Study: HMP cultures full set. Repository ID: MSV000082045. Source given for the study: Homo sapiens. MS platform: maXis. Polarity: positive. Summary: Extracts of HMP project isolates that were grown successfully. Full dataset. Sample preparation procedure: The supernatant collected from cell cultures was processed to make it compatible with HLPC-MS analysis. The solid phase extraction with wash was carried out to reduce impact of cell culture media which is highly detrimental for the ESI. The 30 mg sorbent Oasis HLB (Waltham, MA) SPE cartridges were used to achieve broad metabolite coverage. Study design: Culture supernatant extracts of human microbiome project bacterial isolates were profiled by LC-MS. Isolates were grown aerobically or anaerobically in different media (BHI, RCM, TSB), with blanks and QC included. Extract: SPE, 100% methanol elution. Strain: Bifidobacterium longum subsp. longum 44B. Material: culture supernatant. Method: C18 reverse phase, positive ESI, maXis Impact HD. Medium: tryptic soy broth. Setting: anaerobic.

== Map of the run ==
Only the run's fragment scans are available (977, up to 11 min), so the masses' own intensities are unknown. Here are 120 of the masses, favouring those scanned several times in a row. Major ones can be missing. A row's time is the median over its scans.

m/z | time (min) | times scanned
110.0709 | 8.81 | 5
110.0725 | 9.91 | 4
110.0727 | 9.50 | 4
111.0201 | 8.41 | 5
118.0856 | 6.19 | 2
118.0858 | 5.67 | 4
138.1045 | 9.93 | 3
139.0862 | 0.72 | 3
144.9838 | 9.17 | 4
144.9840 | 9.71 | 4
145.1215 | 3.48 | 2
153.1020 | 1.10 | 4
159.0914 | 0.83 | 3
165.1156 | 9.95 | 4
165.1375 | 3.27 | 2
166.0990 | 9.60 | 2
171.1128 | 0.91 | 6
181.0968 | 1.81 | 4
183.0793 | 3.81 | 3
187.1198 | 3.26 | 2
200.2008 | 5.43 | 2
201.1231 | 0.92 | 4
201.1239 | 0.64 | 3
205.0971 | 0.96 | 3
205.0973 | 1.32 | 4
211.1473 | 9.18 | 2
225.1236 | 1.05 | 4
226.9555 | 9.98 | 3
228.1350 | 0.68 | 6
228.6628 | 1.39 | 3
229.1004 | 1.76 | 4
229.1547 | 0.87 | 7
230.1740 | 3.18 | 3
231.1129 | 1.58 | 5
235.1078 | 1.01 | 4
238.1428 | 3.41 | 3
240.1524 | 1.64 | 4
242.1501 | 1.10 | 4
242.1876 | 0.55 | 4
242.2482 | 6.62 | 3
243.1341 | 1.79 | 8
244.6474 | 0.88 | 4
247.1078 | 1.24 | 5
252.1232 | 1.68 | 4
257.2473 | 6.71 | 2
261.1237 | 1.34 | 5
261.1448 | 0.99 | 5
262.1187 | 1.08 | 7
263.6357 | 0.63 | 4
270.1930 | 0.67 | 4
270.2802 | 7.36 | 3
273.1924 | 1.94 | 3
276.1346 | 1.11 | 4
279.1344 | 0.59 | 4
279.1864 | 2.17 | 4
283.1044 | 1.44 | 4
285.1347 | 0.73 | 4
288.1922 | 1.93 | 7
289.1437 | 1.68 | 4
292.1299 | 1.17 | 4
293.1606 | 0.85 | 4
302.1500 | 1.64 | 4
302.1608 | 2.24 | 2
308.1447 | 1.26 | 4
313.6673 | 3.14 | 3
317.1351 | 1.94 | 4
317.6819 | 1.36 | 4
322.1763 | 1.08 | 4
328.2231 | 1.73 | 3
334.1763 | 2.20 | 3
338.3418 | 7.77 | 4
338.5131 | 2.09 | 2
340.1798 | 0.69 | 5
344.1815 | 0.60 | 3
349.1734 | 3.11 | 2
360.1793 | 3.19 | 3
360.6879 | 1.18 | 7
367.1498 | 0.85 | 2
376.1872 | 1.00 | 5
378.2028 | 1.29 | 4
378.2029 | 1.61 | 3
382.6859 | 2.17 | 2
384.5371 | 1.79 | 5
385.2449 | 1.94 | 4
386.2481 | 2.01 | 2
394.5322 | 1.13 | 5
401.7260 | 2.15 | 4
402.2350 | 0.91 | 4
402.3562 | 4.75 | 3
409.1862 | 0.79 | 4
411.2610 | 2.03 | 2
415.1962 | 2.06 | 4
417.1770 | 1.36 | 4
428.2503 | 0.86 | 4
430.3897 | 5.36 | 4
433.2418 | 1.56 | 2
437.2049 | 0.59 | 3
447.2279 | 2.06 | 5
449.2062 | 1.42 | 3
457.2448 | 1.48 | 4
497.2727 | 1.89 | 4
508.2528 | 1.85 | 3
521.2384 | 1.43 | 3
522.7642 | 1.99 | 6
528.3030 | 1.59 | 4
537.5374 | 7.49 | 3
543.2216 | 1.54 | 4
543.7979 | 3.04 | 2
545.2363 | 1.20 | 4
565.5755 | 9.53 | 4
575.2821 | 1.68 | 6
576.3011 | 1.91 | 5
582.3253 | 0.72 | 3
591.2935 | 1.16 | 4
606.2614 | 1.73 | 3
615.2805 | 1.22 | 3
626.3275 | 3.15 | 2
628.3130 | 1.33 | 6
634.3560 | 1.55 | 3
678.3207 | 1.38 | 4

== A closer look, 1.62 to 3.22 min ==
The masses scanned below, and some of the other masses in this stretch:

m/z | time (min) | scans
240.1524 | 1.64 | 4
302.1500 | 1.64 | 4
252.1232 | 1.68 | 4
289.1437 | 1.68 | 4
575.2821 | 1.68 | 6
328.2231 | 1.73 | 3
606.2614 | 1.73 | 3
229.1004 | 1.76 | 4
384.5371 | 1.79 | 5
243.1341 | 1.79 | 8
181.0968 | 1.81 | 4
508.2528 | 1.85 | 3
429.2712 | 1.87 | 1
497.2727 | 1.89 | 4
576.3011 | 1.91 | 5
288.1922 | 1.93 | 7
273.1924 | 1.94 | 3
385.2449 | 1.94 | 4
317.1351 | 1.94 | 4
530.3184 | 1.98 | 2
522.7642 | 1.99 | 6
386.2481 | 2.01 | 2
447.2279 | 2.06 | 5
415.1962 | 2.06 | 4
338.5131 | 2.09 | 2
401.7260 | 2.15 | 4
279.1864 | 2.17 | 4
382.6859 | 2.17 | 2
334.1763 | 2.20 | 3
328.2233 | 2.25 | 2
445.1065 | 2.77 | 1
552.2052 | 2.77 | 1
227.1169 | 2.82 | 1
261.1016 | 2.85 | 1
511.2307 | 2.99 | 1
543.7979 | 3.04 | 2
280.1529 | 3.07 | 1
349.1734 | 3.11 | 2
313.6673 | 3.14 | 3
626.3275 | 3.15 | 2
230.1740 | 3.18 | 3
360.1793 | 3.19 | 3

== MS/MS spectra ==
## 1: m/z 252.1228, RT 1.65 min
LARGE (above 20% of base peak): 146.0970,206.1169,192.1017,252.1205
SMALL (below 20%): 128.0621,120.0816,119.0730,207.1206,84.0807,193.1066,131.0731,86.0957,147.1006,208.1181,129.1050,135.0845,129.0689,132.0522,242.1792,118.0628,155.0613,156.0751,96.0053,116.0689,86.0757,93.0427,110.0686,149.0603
Fragment formulas: 206.1169 C12H16NO2+, 192.1017 C11H14NO2+, 146.0970 C10H12N+. C13H18NO4+; most likely C13H17NO4 as [M+H]+. No structure assigned. Class: Carboxylic acids and derivatives.

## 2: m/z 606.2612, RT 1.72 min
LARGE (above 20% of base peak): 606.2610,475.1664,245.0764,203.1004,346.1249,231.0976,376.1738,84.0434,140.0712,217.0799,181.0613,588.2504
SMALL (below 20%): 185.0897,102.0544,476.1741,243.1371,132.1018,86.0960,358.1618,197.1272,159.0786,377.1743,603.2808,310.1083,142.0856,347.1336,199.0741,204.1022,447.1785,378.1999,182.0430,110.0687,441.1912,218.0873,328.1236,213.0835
Assigned product ions: 346.1249 C13H20N3O8+, 245.0764 C9H13N2O6+, 231.0976 C9H15N2O5+. C24H40N5O13+; most likely C24H39N5O13 as [M+H]+. No structure assigned.
Possible structures for C24H39N5O13 [M+H]+ (probability): CCC(C)C(NC(=O)C(CCC(=O)O)NC(=O)C(CC(=O)O)NC(=O)C(CCC(=O)O)NC(=O)C(N)C(C)O)C(=O)O (in silico) 6%; CC(C)CC(NC(=O)C(CCC(=O)O)NC(=O)C(CC(=O)O)NC(=O)C(CCC(=O)O)NC(=O)C(N)C(C)O)C(=O)O (in silico) 4%; none of these 90%

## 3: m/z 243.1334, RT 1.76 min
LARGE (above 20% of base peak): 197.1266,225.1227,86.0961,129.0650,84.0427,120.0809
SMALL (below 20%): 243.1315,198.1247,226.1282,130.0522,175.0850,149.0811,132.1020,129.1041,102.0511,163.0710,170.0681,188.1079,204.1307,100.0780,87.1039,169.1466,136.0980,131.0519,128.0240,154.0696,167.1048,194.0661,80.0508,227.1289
Fragments: 225.1227 C11H17N2O3+, 197.1266 C10H17N2O2+, 129.0650 C5H9N2O2+, 86.0961 C5H12N+. Ion formula C11H19N2O4+; adduct and structure open. Class: Carboxylic acids and derivatives.

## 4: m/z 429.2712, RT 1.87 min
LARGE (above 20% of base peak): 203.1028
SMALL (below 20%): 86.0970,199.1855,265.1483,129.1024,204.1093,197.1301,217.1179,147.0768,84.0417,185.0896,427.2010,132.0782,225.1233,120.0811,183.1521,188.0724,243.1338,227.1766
Assigned product ions: 203.1028 C8H15N2O4+, 86.0970 C5H12N+. C20H37N4O6+; most likely C20H36N4O6 as [M+H]+. No structure assigned. Class: Polypeptides.

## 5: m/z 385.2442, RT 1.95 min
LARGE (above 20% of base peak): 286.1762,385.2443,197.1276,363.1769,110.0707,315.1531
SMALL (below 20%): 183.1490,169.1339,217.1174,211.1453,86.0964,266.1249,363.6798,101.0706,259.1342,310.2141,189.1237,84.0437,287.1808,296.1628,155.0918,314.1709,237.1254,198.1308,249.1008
Assigned product ions: 286.1762 C13H24N3O4+, 197.1276 C10H17N2O2+, 183.1490 C10H19N2O+, 110.0707 C5H8N3+. C18H33N4O5+; most likely C18H32N4O5 as [M+H]+. No structure assigned. Class: Polypeptides.
Possible structures for C18H32N4O5 [M+H]+ (probability): CC(C)CC(NC(=O)C1CCCN1C(=O)C(N)C(C)C)C(=O)NCC(=O)O (in silico) 15%; CCC(C)C(NC(=O)C1CCCN1C(=O)C(N)C(C)C)C(=O)NCC(=O)O (in silico) 4%; none of these 81%

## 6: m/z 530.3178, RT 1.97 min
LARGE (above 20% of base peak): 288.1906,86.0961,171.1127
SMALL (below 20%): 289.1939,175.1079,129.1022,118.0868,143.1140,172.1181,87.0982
Assigned ions: 288.1906 C13H26N3O4+, 175.1079 C7H15N2O3+, 171.1127 C8H15N2O2+, 86.0961 C5H12N+. C24H44N5O8+; most likely C24H43N5O8 as [M+H]+. No structure assigned.

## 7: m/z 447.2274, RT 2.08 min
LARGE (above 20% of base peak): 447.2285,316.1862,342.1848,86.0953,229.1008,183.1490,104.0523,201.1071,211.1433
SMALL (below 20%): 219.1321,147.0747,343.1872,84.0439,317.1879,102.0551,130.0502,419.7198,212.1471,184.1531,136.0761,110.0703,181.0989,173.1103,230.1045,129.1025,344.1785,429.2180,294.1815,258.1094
Fragment formulas: 342.1848 C16H28N3O3S+, 316.1862 C14H26N3O5+, 86.0953 C5H12N+. C19H35N4O6S+; most likely C19H34N4O6S as [M+H]+. No structure assigned.
Possible structures for C19H34N4O6S [M+H]+ (probability): CSCCC(N)C(=O)N1CCCC1C(=O)NC(CC(C)C)C(=O)NC(CO)C(=O)O (in silico) 8%; CCC(C)C(NC(=O)C1CCCN1C(=O)C(N)CCSC)C(=O)NC(CO)C(=O)O (in silico) 7%; none of these 85%

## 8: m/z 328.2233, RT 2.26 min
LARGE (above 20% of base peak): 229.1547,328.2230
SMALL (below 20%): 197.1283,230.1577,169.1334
Peaks explained: 229.1547 C11H21N2O3+, 197.1283 C10H17N2O2+, 169.1334 C9H17N2O+. C16H30N3O4+; most likely C16H29N3O4 as [M+H]+. No structure assigned. Class: Carboxylic acids and derivatives.
Possible structures for C16H29N3O4 [M+H]+ (probability): Diprotin B, CC(C)CC(NC(=O)C1CCCN1C(=O)C(N)C(C)C)C(=O)O 50%; CCC(C)C(NC(=O)C1CCCN1C(=O)C(N)C(C)C)C(=O)O 31%; none of these 19%

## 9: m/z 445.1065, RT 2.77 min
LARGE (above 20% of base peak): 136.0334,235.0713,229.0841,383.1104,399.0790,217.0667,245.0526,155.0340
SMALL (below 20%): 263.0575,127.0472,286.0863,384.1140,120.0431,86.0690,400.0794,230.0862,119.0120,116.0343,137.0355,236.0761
Small ions: 116.0343 C4H6NO3+. Formula candidates: C21H21N2O7S+ 0.18. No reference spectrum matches.

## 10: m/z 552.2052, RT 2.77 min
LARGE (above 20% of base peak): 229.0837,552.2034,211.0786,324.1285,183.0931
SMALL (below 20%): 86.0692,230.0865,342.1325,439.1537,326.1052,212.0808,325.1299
Formula candidates: C30H36NO5P2+ 0.18. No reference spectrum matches.

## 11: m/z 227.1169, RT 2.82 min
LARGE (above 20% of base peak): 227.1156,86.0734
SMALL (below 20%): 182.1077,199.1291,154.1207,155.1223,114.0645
Formula candidates: C14H15N2O+ 0.49. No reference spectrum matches.

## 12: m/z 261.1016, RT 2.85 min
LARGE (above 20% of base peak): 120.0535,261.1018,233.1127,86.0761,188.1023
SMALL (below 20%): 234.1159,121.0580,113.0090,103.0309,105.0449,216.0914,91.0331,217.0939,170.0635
Formula candidates: C9H17N4O3S+ 0.14. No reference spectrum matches.

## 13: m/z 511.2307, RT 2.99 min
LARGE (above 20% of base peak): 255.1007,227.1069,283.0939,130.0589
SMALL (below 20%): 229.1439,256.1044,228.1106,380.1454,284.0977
[2M+Na]+ of C14H16N2O2; a weak lead is cyclo(L-Phe-D-Pro), O=C1NC(Cc2ccccc2)C(=O)N2CCCC12 or something close to it. This ion alone may not settle the call.

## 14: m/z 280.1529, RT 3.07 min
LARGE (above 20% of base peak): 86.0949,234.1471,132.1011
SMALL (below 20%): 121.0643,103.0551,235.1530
Assigned ions: 234.1471 C14H20NO2+, 132.1011 C6H14NO2+, 86.0949 C5H12N+. Ion formula C15H22NO4+; adduct and structure open. Class: Carboxylic acids and derivatives.

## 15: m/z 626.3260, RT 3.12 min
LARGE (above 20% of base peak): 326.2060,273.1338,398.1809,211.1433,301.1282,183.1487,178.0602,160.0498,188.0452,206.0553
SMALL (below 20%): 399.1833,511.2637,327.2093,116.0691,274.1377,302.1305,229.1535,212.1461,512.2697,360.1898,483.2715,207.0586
Fragment formulas: 398.1809 C20H24N5O4+, 211.1433 C11H19N2O2+, 183.1487 C10H19N2O+. C31H44N7O7+; most likely C31H43N7O7 as [M+H]+. No structure assigned. Class: Carboxylic acids and derivatives.

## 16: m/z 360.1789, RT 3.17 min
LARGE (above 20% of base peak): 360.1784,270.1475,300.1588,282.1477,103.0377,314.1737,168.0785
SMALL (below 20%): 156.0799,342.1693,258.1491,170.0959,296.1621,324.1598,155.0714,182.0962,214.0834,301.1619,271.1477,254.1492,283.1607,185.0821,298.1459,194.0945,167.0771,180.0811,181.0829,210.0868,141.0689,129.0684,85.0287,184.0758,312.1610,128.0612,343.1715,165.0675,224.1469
Assigned ions: 300.1588 C18H22NO3+, 282.1477 C18H20NO2+, 270.1475 C17H20NO2+. C20H26NO5+; most likely C20H25NO5 as [M+H]+. No structure assigned.

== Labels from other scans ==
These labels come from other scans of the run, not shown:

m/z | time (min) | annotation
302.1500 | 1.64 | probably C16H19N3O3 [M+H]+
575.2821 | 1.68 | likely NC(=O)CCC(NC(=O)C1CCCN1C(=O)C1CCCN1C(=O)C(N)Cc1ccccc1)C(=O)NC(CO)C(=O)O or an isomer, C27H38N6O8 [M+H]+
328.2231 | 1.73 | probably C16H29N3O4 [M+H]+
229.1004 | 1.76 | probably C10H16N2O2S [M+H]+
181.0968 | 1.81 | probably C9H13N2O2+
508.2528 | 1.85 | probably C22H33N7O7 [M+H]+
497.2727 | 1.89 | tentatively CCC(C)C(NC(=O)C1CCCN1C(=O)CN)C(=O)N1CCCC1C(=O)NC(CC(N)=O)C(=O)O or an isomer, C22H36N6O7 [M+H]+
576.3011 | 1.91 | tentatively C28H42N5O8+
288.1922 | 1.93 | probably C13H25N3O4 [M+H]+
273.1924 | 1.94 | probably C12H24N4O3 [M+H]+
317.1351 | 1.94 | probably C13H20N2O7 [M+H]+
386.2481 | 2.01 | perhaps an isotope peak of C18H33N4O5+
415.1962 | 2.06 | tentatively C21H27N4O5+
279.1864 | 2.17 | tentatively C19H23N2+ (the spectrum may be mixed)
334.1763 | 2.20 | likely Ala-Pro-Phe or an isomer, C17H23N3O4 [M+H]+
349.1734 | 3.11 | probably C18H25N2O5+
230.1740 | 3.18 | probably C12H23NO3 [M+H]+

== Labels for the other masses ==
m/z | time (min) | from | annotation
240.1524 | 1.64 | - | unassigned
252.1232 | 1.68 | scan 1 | probably C13H17NO4 [M+H]+
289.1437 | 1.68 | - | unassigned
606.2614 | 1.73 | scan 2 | probably C24H39N5O13 [M+H]+
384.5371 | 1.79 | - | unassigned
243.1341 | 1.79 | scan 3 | C11H19N2O4+
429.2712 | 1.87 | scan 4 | probably C20H36N4O6 [M+H]+
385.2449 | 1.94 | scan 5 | probably C18H32N4O5 [M+H]+
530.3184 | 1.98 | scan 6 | probably C24H43N5O8 [M+H]+
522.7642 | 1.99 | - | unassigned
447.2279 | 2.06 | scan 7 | probably C19H34N4O6S [M+H]+
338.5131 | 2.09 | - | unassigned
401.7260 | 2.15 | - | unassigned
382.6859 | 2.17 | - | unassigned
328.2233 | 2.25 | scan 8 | probably C16H29N3O4 [M+H]+
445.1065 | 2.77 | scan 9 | unassigned
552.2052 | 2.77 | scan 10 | unassigned
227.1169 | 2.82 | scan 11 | unassigned
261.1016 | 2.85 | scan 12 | unassigned
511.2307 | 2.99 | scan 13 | tentatively cyclo(L-Phe-D-Pro) or an isomer, C14H16N2O2 [2M+Na]+
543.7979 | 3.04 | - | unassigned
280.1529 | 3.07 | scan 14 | C15H22NO4+
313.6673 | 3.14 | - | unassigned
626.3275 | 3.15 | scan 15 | probably C31H43N7O7 [M+H]+
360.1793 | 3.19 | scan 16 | probably C20H25NO5 [M+H]+